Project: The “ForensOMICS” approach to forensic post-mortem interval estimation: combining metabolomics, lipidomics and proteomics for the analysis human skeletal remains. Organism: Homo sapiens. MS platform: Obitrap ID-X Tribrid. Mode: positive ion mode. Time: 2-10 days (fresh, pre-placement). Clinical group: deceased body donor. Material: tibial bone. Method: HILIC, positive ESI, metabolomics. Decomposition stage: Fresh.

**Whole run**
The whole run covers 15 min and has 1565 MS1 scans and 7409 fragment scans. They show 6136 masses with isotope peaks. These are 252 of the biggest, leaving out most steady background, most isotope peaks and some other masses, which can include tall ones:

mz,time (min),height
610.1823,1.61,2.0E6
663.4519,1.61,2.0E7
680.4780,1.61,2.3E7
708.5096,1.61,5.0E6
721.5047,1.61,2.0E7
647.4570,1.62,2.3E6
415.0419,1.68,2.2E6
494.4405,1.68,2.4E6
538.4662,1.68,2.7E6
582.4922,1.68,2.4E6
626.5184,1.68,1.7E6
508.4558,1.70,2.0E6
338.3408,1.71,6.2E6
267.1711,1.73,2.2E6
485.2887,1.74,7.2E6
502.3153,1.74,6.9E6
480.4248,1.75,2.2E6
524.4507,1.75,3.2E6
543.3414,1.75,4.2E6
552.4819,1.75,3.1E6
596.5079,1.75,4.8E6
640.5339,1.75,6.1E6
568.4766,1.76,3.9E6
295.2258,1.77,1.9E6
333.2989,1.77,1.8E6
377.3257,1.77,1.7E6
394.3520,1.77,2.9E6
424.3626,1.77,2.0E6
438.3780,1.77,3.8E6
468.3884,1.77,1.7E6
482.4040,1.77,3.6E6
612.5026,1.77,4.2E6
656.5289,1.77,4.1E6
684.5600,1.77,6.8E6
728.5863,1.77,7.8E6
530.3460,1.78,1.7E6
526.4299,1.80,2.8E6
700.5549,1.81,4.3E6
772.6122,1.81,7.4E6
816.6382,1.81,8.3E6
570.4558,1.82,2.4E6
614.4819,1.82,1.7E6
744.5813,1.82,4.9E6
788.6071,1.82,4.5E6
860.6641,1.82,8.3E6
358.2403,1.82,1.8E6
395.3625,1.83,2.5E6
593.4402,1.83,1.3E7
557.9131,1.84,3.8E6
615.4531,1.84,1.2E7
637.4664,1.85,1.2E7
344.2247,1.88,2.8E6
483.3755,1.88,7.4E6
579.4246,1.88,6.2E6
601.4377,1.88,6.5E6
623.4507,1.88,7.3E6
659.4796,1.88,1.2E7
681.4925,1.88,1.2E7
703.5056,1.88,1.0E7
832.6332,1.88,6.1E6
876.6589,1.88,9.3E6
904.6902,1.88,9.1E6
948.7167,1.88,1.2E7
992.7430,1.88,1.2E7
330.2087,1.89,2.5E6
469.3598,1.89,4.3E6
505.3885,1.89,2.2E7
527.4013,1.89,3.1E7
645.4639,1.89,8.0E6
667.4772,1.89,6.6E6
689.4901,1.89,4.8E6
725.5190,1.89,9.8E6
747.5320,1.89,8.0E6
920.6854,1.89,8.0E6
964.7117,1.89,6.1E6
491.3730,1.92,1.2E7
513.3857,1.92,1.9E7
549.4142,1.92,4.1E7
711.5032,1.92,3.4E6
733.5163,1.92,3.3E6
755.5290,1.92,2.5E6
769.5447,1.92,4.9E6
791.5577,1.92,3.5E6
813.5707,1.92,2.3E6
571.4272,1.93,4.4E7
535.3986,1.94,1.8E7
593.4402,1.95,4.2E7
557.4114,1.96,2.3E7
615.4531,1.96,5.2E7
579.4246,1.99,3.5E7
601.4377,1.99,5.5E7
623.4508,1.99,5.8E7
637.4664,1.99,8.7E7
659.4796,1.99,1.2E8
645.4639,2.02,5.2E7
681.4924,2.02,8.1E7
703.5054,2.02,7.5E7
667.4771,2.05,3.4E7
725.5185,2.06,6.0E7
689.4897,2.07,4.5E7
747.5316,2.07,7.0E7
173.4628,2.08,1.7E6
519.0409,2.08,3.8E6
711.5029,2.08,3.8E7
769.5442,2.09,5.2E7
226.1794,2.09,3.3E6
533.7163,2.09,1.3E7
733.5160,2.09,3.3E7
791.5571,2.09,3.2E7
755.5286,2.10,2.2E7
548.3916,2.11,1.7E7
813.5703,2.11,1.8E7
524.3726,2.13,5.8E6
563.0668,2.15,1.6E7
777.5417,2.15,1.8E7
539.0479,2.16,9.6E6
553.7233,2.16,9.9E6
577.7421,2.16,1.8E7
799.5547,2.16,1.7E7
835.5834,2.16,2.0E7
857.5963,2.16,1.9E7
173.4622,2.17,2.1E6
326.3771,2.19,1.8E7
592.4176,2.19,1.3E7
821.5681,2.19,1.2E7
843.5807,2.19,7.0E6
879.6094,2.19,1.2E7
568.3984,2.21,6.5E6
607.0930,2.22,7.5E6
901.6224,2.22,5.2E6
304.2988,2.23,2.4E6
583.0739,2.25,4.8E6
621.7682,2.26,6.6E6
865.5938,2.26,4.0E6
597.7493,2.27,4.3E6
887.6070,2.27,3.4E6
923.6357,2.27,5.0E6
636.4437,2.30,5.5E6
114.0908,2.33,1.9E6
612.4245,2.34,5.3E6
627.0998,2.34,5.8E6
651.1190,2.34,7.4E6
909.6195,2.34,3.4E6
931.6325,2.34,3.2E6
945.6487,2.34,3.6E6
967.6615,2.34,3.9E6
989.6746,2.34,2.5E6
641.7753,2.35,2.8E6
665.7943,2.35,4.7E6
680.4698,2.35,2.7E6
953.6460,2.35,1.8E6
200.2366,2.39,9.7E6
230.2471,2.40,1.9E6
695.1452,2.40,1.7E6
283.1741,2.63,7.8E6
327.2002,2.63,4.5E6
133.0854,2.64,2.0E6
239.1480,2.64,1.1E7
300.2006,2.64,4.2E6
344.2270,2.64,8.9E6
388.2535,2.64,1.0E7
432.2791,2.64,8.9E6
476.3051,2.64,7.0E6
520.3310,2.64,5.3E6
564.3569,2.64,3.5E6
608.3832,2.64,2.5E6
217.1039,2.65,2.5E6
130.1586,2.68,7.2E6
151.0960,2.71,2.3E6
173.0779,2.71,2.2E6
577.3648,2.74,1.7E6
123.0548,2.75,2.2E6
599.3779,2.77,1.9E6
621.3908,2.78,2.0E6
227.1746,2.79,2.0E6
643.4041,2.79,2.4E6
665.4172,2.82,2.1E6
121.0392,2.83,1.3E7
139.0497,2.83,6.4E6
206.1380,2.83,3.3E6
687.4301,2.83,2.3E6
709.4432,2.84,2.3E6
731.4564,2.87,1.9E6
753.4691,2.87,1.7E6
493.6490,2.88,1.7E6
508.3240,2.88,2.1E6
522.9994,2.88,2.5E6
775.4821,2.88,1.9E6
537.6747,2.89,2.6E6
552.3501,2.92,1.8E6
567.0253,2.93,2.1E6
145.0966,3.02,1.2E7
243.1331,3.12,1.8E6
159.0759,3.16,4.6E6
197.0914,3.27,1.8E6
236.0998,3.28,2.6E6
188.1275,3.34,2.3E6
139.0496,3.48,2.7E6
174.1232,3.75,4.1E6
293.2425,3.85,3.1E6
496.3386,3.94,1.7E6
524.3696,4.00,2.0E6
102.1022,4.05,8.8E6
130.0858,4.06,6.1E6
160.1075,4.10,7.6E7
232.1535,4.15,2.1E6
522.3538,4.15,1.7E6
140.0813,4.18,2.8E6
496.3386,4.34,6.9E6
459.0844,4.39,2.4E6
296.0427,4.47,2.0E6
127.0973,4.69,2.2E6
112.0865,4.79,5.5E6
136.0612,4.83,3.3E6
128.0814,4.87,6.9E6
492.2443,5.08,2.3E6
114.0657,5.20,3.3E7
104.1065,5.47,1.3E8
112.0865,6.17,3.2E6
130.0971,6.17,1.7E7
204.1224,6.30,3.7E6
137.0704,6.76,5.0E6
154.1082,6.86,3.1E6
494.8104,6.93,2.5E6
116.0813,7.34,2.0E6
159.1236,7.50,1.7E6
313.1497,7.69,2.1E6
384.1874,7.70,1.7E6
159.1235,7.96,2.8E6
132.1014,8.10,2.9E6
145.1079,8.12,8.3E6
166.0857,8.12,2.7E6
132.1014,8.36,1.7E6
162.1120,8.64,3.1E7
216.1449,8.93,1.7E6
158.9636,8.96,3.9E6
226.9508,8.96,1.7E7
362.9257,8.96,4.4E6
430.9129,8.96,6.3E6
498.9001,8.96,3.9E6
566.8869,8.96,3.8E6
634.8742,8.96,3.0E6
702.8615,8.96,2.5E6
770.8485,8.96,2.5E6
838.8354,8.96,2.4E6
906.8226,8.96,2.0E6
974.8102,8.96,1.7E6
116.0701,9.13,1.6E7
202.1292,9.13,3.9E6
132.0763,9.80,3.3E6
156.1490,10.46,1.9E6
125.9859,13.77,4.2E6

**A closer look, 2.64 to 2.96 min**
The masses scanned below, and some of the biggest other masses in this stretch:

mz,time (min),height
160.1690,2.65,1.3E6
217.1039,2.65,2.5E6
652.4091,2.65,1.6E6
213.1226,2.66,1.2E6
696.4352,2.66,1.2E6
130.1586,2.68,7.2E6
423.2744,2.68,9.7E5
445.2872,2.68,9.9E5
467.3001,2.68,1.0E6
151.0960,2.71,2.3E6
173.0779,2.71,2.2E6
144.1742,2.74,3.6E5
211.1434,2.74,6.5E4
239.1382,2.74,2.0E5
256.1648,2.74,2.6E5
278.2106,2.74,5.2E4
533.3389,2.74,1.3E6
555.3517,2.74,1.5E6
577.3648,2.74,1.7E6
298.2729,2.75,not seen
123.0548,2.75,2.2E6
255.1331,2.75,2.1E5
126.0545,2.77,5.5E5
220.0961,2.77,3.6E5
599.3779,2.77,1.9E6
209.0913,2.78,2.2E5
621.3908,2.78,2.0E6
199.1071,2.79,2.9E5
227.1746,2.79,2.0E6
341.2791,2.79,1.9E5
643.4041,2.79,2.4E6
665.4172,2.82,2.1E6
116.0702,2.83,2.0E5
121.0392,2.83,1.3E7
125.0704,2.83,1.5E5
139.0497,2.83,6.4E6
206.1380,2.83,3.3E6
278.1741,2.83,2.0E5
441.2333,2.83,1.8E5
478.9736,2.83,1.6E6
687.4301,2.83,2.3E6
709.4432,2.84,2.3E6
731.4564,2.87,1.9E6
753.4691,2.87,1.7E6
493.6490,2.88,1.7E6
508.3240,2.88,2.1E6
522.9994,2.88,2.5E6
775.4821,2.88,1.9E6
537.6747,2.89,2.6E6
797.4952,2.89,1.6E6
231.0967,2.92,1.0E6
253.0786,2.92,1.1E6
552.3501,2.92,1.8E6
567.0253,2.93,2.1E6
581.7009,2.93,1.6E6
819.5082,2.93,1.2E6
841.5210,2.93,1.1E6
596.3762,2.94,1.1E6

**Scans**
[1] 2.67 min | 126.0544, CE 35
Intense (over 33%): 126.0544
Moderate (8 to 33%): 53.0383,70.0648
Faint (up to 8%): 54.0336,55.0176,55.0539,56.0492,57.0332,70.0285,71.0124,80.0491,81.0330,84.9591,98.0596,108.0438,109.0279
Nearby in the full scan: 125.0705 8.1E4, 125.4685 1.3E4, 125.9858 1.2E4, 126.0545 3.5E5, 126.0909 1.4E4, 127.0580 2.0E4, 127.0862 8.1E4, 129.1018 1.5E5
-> Composition C6H8NO2+; not identified further.
Peaks: 53.0383 C4H5+ loss of C2H3NO2 | 54.0336 C3H4N+ loss of C3H4O2 | 55.0176 C3H3O+ loss of C3H5NO | 55.0539 C4H7+ loss of C2HNO2 | 56.0492 C3H6N+ loss of C3H2O2 | 57.0332 C3H5O+ loss of C3H3NO | 70.0285 C3H4NO+ loss of C3H4O | 70.0648 C4H8N+ loss of C2O2 | 71.0124 C3H3O2+ loss of C3H5N | 80.0491 C5H6N+ loss of CH2O2 | 81.0330 C5H5O+ loss of CH3NO | 98.0596 C5H8NO+ loss of CO | 108.0438 C6H6NO+ loss of H2O | 109.0279 C6H5O2+ loss of NH3 | 126.0544 precursor

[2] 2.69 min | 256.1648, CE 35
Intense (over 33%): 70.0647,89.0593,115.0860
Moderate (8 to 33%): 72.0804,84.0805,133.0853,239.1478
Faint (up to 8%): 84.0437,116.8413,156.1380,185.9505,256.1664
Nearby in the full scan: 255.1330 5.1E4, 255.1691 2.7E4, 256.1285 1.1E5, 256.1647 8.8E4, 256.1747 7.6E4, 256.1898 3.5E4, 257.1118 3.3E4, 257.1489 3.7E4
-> Likely formula C12H21N3O3 ([M+H]+, ion C12H22N3O3+). Likely class: Carboxylic acids and derivatives. This scan alone may not settle the call. The spectrum may be mixed.
Peaks: 70.0647 C4H8N+ loss of C8H14N2O3 | 72.0804 C4H10N+ loss of C8H12N2O3 | 84.0437 C4H6NO+ loss of C8H16N2O2 | 84.0805 C5H10N+ loss of C7H12N2O3 | 115.0860 C5H11N2O+ loss of C7H11NO2 | 156.1380 C9H18NO+ loss of C3H4N2O2 | 256.1664 precursor

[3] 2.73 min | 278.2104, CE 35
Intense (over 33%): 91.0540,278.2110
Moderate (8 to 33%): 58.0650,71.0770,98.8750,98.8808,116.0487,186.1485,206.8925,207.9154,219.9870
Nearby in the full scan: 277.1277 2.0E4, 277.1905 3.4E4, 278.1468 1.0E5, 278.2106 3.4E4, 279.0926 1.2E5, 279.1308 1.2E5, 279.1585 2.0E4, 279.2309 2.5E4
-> Composition C17H28NO2+; not identified further.
Peaks: 58.0650 C3H8N+ | 91.0540 C7H7+ loss of C10H21NO2 | 116.0487 C8H6N+ | 186.1485 C10H20NO2+ loss of C7H8 | 278.2110 precursor

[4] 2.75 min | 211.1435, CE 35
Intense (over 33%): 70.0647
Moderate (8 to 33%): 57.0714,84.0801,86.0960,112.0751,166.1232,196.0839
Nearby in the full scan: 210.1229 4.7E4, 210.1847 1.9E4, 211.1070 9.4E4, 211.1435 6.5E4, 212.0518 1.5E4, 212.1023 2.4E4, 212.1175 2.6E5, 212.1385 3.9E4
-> Likely formula C11H18N2O2 ([M+H]+, ion C11H19N2O2+). Likely class: Carboxylic acids and derivatives. The spectrum may be mixed.
Peaks: 70.0647 C4H8N+ loss of C7H11NO2 | 84.0801 C5H10N+ loss of C6H9NO2 | 86.0960 C5H12N+ loss of C6H7NO2 | 112.0751 C6H10NO+ loss of C5H9NO
Structure candidates for C11H18N2O2 [M+H]+, most likely first: Cyclo(proline-leucine), CC(C)CC1NC(=O)C2CCCN2C1=O 0.35 | something else 0.65

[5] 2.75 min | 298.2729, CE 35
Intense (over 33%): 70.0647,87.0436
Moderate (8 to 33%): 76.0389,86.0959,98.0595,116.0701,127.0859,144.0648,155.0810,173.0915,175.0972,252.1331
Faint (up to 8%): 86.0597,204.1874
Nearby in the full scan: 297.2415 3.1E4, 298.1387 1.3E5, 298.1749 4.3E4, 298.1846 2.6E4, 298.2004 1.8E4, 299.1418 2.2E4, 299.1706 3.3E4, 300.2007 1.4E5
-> Composition C18H36NO2+; not identified further.
Peaks: 70.0647 C4H8N+ | 76.0389 C2H6NO2+ | 86.0597 C4H8NO+ | 86.0959 C5H12N+ | 87.0436 C4H7O2+ | 98.0595 C5H8NO+ | 116.0701 C5H10NO2+ loss of C13H26
Structure candidates for C18H35NO2 [M+H]+, most likely first: CCCCCCCCCCCCCN1CCCC1C(=O)O 0.11 | CCCCCCCCCCCCCOC(=O)C1CCCN1 (in silico) 0.04 | something else 0.85

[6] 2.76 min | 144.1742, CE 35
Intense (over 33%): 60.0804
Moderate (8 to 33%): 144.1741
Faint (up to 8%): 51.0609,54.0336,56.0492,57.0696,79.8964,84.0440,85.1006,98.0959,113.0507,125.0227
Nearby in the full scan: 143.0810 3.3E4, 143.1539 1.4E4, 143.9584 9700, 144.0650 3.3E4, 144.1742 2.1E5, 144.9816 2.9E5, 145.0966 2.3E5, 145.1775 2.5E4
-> Likely formula C9H21N ([M+H]+, ion C9H22N+). Likely class: Organonitrogen compounds.
Peaks: 57.0696 C4H9+ loss of C5H13N | 60.0804 C3H10N+ loss of C6H12 | 144.1741 precursor
Structure candidates for C9H21N [M+H]+, most likely first: Tripropylamine, CCCN(CCC)CCC 0.16 | N-propylhexan-2-amine, CCCCC(C)NCCC 0.05 | something else 0.79

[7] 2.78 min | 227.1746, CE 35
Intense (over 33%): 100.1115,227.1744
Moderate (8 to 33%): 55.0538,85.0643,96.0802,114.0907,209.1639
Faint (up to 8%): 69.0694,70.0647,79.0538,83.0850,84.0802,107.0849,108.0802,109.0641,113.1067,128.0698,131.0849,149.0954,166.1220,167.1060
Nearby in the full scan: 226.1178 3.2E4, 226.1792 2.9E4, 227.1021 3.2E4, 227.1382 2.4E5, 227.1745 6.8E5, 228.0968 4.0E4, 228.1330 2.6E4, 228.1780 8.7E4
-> Best ion formula, uncertain: C12H23N2O2+.
Peaks: 55.0538 C4H7+ loss of C8H16N2O2 | 69.0694 C5H9+ loss of C7H14N2O2 | 79.0538 C6H7+ loss of C6H16N2O2 | 83.0850 C6H11+ loss of C6H12N2O2 | 85.0643 C5H9O+ loss of C7H14N2O | 96.0802 C6H10N+ loss of C6H13NO2 | 100.1115 C6H14N+ loss of C6H9NO2 | 114.0907 C6H12NO+ loss of C6H11NO | 128.0698 C6H10NO2+ loss of C6H13N | 149.0954 C10H13O+ | 166.1220 C10H16NO+ loss of C2H7NO | 209.1639 C12H21N2O+ loss of H2O | 227.1744 precursor

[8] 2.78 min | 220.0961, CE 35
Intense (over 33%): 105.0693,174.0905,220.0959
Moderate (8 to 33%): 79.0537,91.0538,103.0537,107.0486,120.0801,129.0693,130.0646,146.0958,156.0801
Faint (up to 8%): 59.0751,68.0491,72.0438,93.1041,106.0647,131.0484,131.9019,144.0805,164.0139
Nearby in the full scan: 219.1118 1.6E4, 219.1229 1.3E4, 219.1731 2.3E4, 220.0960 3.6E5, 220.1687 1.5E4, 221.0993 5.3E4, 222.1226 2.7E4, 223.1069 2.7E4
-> Composition C12H14NO3+; not identified further.
Peaks: 68.0491 C4H6N+ loss of C8H8O3 | 79.0537 C6H7+ loss of C6H7NO3 | 91.0538 C7H7+ loss of C5H7NO3 | 103.0537 C8H7+ loss of C4H7NO3 | 105.0693 C8H9+ loss of C4H5NO3 | 107.0486 C7H7O+ loss of C5H7NO2 | 120.0801 C8H10N+ loss of C4H4O3 | 129.0693 C10H9+ loss of C2H5NO3 | 130.0646 C9H8N+ loss of C3H6O3 | 131.0484 C9H7O+ loss of C3H7NO2 | 144.0805 C10H10N+ loss of C2H4O3 | 146.0958 C10H12N+ loss of C2H2O3 | 156.0801 C11H10N+ loss of CH2O2 + H2O | 174.0905 C11H12NO+ loss of CH2O2 | 220.0959 precursor

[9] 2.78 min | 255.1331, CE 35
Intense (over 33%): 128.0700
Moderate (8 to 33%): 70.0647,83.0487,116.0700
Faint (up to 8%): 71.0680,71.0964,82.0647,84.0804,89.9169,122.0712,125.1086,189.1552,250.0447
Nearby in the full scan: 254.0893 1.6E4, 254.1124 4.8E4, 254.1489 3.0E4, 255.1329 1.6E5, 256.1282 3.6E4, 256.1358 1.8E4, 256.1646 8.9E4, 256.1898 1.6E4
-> Composition C12H19N2O4+; not identified further.
Peaks: 70.0647 C4H8N+ loss of C8H11NO4 | 82.0647 C5H8N+ loss of C7H11NO4 | 83.0487 C5H7O+ loss of C7H12N2O3 | 84.0804 C5H10N+ loss of C7H9NO4 | 116.0700 C5H10NO2+ loss of C7H9NO2 | 128.0700 C6H10NO2+ loss of C6H9NO2

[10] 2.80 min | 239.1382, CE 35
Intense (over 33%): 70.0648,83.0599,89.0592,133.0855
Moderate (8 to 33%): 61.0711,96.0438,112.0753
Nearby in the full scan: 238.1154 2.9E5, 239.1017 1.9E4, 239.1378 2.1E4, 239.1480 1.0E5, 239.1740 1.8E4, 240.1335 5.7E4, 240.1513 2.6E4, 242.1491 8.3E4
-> Likely formula C12H18N2O3 ([M+H]+, ion C12H19N2O3+). The spectrum may be mixed.
Peaks: 70.0648 C4H8N+ loss of C8H11NO3 | 83.0599 C4H7N2+ loss of C8H12O3 | 96.0438 C5H6NO+ loss of C7H13NO2 | 112.0753 C6H10NO+ loss of C6H9NO2
Structure candidates for C12H18N2O3 [M+H]+, most likely first: CC(=O)N1CCCC1C(=O)N1CCCC1C=O 0.46 | something else 0.54

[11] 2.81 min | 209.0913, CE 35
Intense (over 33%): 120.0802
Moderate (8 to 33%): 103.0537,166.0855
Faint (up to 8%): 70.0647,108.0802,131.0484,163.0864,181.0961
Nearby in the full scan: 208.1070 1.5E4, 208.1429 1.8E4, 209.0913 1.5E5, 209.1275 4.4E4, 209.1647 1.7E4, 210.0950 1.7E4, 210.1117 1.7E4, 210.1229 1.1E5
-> [M+H]+ of C10H12N2O3; best candidate, uncertain: N-carbamoylphenylalanine, NC(=O)NC(Cc1ccccc1)C(=O)O. Likely class: Carboxylic acids and derivatives.
Peaks: 103.0537 C8H7+ loss of C2H6N2O3 | 120.0802 C8H10N+ loss of C2H3NO3 | 166.0855 C9H12NO2+ loss of HNCO
Structure candidates for C10H12N2O3 [M+H]+, most likely first: N-carbamoylphenylalanine, NC(=O)NC(Cc1ccccc1)C(=O)O 0.66 | something else 0.34

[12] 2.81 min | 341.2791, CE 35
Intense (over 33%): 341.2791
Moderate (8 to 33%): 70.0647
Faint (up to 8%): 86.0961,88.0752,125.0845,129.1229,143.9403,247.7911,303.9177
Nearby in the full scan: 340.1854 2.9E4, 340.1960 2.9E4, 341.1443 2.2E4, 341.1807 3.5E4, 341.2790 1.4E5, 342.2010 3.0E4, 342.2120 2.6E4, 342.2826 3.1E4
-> Best ion formula, uncertain: C19H37N2O3+.
Peaks: 70.0647 C4H8N+ | 86.0961 C5H12N+ | 88.0752 C4H10NO+ | 341.2791 precursor
Structure candidates for C19H36N2O3 [M+H]+, most likely first: CCCCCCCCCCCC1=NCCN1CCOCCC(=O)O 0.27 | something else 0.73

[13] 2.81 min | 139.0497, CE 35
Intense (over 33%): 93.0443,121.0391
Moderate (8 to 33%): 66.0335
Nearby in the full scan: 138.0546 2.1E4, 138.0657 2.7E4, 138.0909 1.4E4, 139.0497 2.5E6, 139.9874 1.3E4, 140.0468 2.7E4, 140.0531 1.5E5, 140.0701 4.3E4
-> [M+H]+ of C6H6N2O2; probably Urocanic acid, O=C(O)C=Cc1cnc[nH]1 or a near isomer. Likely class: Azoles.
Peaks: 66.0335 C4H4N+ loss of C2H3NO2 | 93.0443 C5H5N2+ loss of CH2O2 | 121.0391 C6H5N2O+ loss of H2O
Structure candidates for C6H6N2O2 [M+H]+, most likely first: Urocanic acid, O=C(O)C=Cc1cnc[nH]1 0.20 | something else 0.80

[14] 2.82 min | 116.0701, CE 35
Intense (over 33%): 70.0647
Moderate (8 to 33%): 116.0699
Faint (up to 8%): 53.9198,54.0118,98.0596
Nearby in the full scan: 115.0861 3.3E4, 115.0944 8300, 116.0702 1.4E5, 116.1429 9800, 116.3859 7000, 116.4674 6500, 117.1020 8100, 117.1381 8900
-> Likely formula C5H9NO2 ([M+H]+, ion C5H10NO2+). Likely class: Carboxylic acids and derivatives.
Peaks: 70.0647 C4H8N+ loss of CH2O2 | 98.0596 C5H8NO+ loss of H2O | 116.0699 precursor
Structure candidates for C5H9NO2 [M+H]+, most likely first: Proline, O=C(O)C1CCCN1 0.15 | something else 0.85

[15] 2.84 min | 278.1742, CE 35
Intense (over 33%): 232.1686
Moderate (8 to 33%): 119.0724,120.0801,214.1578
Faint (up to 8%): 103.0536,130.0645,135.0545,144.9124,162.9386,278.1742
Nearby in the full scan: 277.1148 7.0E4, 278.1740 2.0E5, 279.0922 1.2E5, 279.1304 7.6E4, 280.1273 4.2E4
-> Likely formula C16H23NO3 ([M+H]+, ion C16H24NO3+). Likely class: Carboxylic acids and derivatives.
Peaks: 103.0536 C8H7+ loss of C8H17NO3 | 119.0724 C8H9N+• | 120.0801 C8H10N+ loss of C8H14O3 | 130.0645 C9H8N+ loss of C7H16O3 | 214.1578 C15H20N+ loss of CH2O2 + H2O | 232.1686 C15H22NO+ loss of CH2O2 | 278.1742 precursor
Structure candidates for C16H23NO3 [M+H]+, most likely first: CCCCCC(=O)CNC(Cc1ccccc1)C(=O)O (in silico) 0.18 | something else 0.82

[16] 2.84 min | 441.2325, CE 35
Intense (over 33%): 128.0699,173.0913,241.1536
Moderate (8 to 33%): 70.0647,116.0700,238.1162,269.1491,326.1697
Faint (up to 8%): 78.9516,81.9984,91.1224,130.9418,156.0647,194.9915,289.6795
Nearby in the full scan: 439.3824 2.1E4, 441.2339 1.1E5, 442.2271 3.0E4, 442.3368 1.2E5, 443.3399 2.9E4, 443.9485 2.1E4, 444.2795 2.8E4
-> Best ion formula, uncertain: C20H33N4O7+.
Peaks: 70.0647 C4H8N+ | 116.0700 C5H10NO2+ | 128.0699 C6H10NO2+ | 156.0647 C7H10NO3+ | 173.0913 C7H13N2O3+ | 241.1536 C12H21N2O3+ | 269.1491 C13H21N2O4+ loss of C7H12N2O3 | 326.1697 C15H24N3O5+ loss of C5H9NO2

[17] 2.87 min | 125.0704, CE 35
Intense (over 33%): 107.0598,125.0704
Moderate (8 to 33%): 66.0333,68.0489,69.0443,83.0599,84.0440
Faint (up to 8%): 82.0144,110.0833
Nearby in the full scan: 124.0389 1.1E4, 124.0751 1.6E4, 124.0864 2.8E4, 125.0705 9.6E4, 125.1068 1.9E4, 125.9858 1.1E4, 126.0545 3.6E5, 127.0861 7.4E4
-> Composition C6H9N2O+; not identified further. This scan alone may not settle the call.
Peaks: 66.0333 C4H4N+ loss of C2H5NO | 68.0489 C4H6N+ loss of C2H3NO | 69.0443 C3H5N2+ loss of C3H4O | 83.0599 C4H7N2+ loss of C2H2O | 84.0440 C4H6NO+ loss of C2H3N | 107.0598 C6H7N2+ loss of H2O | 125.0704 precursor

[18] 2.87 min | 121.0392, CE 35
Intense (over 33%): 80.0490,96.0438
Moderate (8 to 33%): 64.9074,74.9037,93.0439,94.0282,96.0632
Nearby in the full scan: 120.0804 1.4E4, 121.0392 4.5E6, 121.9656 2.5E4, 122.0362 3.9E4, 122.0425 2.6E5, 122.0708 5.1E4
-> Appears at about the same time as scan 13, and the two masses fit one molecule, C6H6N2O2, as [M+H]+ there and [M+H-H2O]+ here. That would make the ion C6H5N2O+.

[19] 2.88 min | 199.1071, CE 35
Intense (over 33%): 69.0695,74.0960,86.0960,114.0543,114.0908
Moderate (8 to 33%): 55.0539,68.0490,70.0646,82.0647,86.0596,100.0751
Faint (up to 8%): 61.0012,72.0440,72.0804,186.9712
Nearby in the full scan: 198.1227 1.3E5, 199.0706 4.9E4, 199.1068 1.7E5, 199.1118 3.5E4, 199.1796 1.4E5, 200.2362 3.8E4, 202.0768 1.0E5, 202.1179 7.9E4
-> Likely formula C9H14N2O3 ([M+H]+, ion C9H15N2O3+). The spectrum may be mixed.
Peaks: 55.0539 C4H7+ loss of C5H8N2O3 | 68.0490 C4H6N+ loss of C5H9NO3 | 69.0695 C5H9+ loss of C4H6N2O3 | 70.0646 C4H8N+ loss of C5H7NO3 | 72.0440 C3H6NO+ loss of C6H9NO2 | 72.0804 C4H10N+ loss of C5H5NO3 | 74.0960 C4H12N+ loss of C5H3NO3 | 82.0647 C5H8N+ loss of C4H7NO3 | 86.0596 C4H8NO+ loss of C5H7NO2 | 86.0960 C5H12N+ loss of C4H3NO3 | 100.0751 C5H10NO+ loss of C4H5NO2 | 114.0543 C5H8NO2+ loss of C4H7NO | 114.0908 C6H12NO+ loss of C3H3NO2

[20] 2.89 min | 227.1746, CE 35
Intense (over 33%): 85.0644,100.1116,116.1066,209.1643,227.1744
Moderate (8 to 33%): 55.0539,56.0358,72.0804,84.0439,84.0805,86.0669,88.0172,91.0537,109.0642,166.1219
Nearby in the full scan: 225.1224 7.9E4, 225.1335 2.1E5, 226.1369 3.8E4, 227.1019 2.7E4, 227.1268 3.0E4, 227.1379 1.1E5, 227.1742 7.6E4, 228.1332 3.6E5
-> Likely formula C12H22N2O2 ([M+H]+, ion C12H23N2O2+). The spectrum may be mixed.
Peaks: 55.0539 C4H7+ loss of C8H16N2O2 | 72.0804 C4H10N+ loss of C8H13NO2 | 84.0439 C4H6NO+ loss of C8H17NO | 84.0805 C5H10N+ loss of C7H13NO2 | 85.0644 C5H9O+ loss of C7H14N2O | 91.0537 C7H7+ | 100.1116 C6H14N+ loss of C6H9NO2 | 109.0642 C7H9O+ loss of C5H14N2O | 116.1066 C6H14NO+ loss of C6H9NO | 166.1219 C10H16NO+ loss of C2H7NO | 209.1643 C12H21N2O+ loss of H2O | 227.1744 precursor

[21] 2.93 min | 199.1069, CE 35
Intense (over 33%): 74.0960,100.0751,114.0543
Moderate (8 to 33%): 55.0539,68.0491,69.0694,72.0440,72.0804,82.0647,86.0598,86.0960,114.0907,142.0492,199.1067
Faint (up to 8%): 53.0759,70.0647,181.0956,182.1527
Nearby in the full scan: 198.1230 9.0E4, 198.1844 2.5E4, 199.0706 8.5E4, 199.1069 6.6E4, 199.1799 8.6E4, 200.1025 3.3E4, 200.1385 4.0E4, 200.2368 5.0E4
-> Likely formula C9H14N2O3 ([M+H]+, ion C9H15N2O3+). Likely class: Carboxylic acids and derivatives. The spectrum may be mixed.
Peaks: 55.0539 C4H7+ loss of C5H8N2O3 | 68.0491 C4H6N+ loss of C5H9NO3 | 69.0694 C5H9+ loss of C4H6N2O3 | 70.0647 C4H8N+ loss of C5H7NO3 | 72.0440 C3H6NO+ loss of C6H9NO2 | 72.0804 C4H10N+ loss of C5H5NO3 | 74.0960 C4H12N+ loss of C5H3NO3 | 82.0647 C5H8N+ loss of C4H7NO3 | 86.0598 C4H8NO+ loss of C5H7NO2 | 86.0960 C5H12N+ loss of C4H3NO3 | 100.0751 C5H10NO+ loss of C4H5NO2 | 114.0543 C5H8NO2+ loss of C4H7NO | 114.0907 C6H12NO+ loss of C3H3NO2 | 142.0492 C6H8NO3+ loss of C3H7N | 181.0956 C9H13N2O2+ loss of H2O | 199.1067 precursor

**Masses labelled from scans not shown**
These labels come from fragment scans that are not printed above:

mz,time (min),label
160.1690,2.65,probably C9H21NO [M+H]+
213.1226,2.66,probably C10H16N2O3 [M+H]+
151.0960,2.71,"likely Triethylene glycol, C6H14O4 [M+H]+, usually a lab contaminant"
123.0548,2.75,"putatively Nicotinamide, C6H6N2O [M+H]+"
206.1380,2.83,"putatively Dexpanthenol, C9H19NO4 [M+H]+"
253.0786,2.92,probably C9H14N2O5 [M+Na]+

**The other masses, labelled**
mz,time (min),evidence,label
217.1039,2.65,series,"likely an ethoxylated polymer, one of a series with steps of C2H4O"
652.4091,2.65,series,"likely an ethoxylated polymer, one of a series with steps of C2H4O"
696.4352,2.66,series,"likely an ethoxylated polymer, one of a series with steps of C2H4O"
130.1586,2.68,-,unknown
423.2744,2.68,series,"likely an ethoxylated polymer, one of a series with steps of C2H4O"
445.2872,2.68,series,"likely an ethoxylated polymer, one of a series with steps of C2H4O"
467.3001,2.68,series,"likely an ethoxylated polymer, one of a series with steps of C2H4O"
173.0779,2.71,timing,"probably [M+Na]+ of the molecule that gives 151.0960 (likely Triethylene glycol), usually a lab contaminant"
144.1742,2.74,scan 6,probably C9H21N [M+H]+
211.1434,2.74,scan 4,probably C11H18N2O2 [M+H]+ (the spectrum may be mixed)
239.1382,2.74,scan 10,probably C12H18N2O3 [M+H]+ (the spectrum may be mixed)
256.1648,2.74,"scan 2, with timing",probably [M+NH4]+ of the molecule that gives 239.1382 (C12H18N2O3)
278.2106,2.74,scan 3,C17H28NO2+
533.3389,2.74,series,"likely an ethoxylated polymer, one of a series with steps of C2H4O"
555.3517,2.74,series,"likely an ethoxylated polymer, one of a series with steps of C2H4O"
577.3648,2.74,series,"likely an ethoxylated polymer, one of a series with steps of C2H4O"
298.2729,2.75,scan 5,"C18H36NO2+ (not in the survey scan, so doubtful)"
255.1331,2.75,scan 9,C12H19N2O4+
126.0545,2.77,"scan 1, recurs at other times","C6H8NO2+ (perhaps background, or a peak's tail)"
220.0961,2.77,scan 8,C12H14NO3+
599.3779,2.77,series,"likely an ethoxylated polymer, one of a series with steps of C2H4O"
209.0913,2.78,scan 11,"tentatively N-carbamoylphenylalanine, C10H12N2O3 [M+H]+"
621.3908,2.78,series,"likely an ethoxylated polymer, one of a series with steps of C2H4O"
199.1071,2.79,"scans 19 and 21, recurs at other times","probably C9H14N2O3 [M+H]+ (the spectrum may be mixed) (perhaps background, or a peak's tail)"
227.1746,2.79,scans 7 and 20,probably C12H22N2O2 [M+H]+ (the spectrum may be mixed)
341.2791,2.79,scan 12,tentatively C19H37N2O3+
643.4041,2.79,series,"likely an ethoxylated polymer, one of a series with steps of C2H4O"
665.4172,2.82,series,"likely an ethoxylated polymer, one of a series with steps of C2H4O"
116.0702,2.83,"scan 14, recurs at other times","probably C5H9NO2 [M+H]+ (perhaps background, or a peak's tail)"
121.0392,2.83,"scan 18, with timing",probably [M+H-H2O]+ of the molecule that gives 139.0497 (likely Urocanic acid or an isomer)
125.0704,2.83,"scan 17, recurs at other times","probably C6H9N2O+ (perhaps background, or a peak's tail)"
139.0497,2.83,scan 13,"likely Urocanic acid or an isomer, C6H6N2O2 [M+H]+"
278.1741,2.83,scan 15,probably C16H23NO3 [M+H]+
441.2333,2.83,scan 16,tentatively C20H33N4O7+
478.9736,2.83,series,"likely an ethoxylated polymer, one of a series with steps of C2H4O"
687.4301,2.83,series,"likely an ethoxylated polymer, one of a series with steps of C2H4O"
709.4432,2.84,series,"likely an ethoxylated polymer, one of a series with steps of C2H4O"
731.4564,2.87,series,"likely an ethoxylated polymer, one of a series with steps of C2H4O"
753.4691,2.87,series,"likely an ethoxylated polymer, one of a series with steps of C2H4O"
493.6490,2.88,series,"likely an ethoxylated polymer, one of a series with steps of C2H4O"
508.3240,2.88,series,"likely an ethoxylated polymer, one of a series with steps of C2H4O"
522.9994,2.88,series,"likely an ethoxylated polymer, one of a series with steps of C2H4O"
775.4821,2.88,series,"likely an ethoxylated polymer, one of a series with steps of C2H4O"
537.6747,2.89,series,"likely an ethoxylated polymer, one of a series with steps of C2H4O"
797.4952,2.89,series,"likely an ethoxylated polymer, one of a series with steps of C2H4O"
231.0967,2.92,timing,probably [M+H]+ of the molecule that gives 253.0786 (C9H14N2O5)
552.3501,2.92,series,"likely an ethoxylated polymer, one of a series with steps of C2H4O"
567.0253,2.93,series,"likely an ethoxylated polymer, one of a series with steps of C2H4O"
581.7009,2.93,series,"likely an ethoxylated polymer, one of a series with steps of C2H4O"
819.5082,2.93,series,"likely an ethoxylated polymer, one of a series with steps of C2H4O"
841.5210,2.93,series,"likely an ethoxylated polymer, one of a series with steps of C2H4O"
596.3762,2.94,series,"likely an ethoxylated polymer, one of a series with steps of C2H4O"

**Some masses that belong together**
- At 2.71 min, 2 masses probably come from one molecule, likely Triethylene glycol (C6H14O4), usually a lab contaminant: 151.0960 [M+H]+ and 173.0779 [M+Na]+.
- At 2.74 min, 2 masses probably come from one molecule, C12H18N2O3: 239.1382 [M+H]+ and 256.1648 [M+NH4]+.
- At 2.83 min, 2 masses probably come from one molecule, likely Urocanic acid or an isomer (C6H6N2O2): 139.0497 [M+H]+ and 121.0392 [M+H-H2O]+.
- At 2.92 min, 2 masses probably come from one molecule, C9H14N2O5: 253.0786 [M+Na]+ and 231.0967 [M+H]+.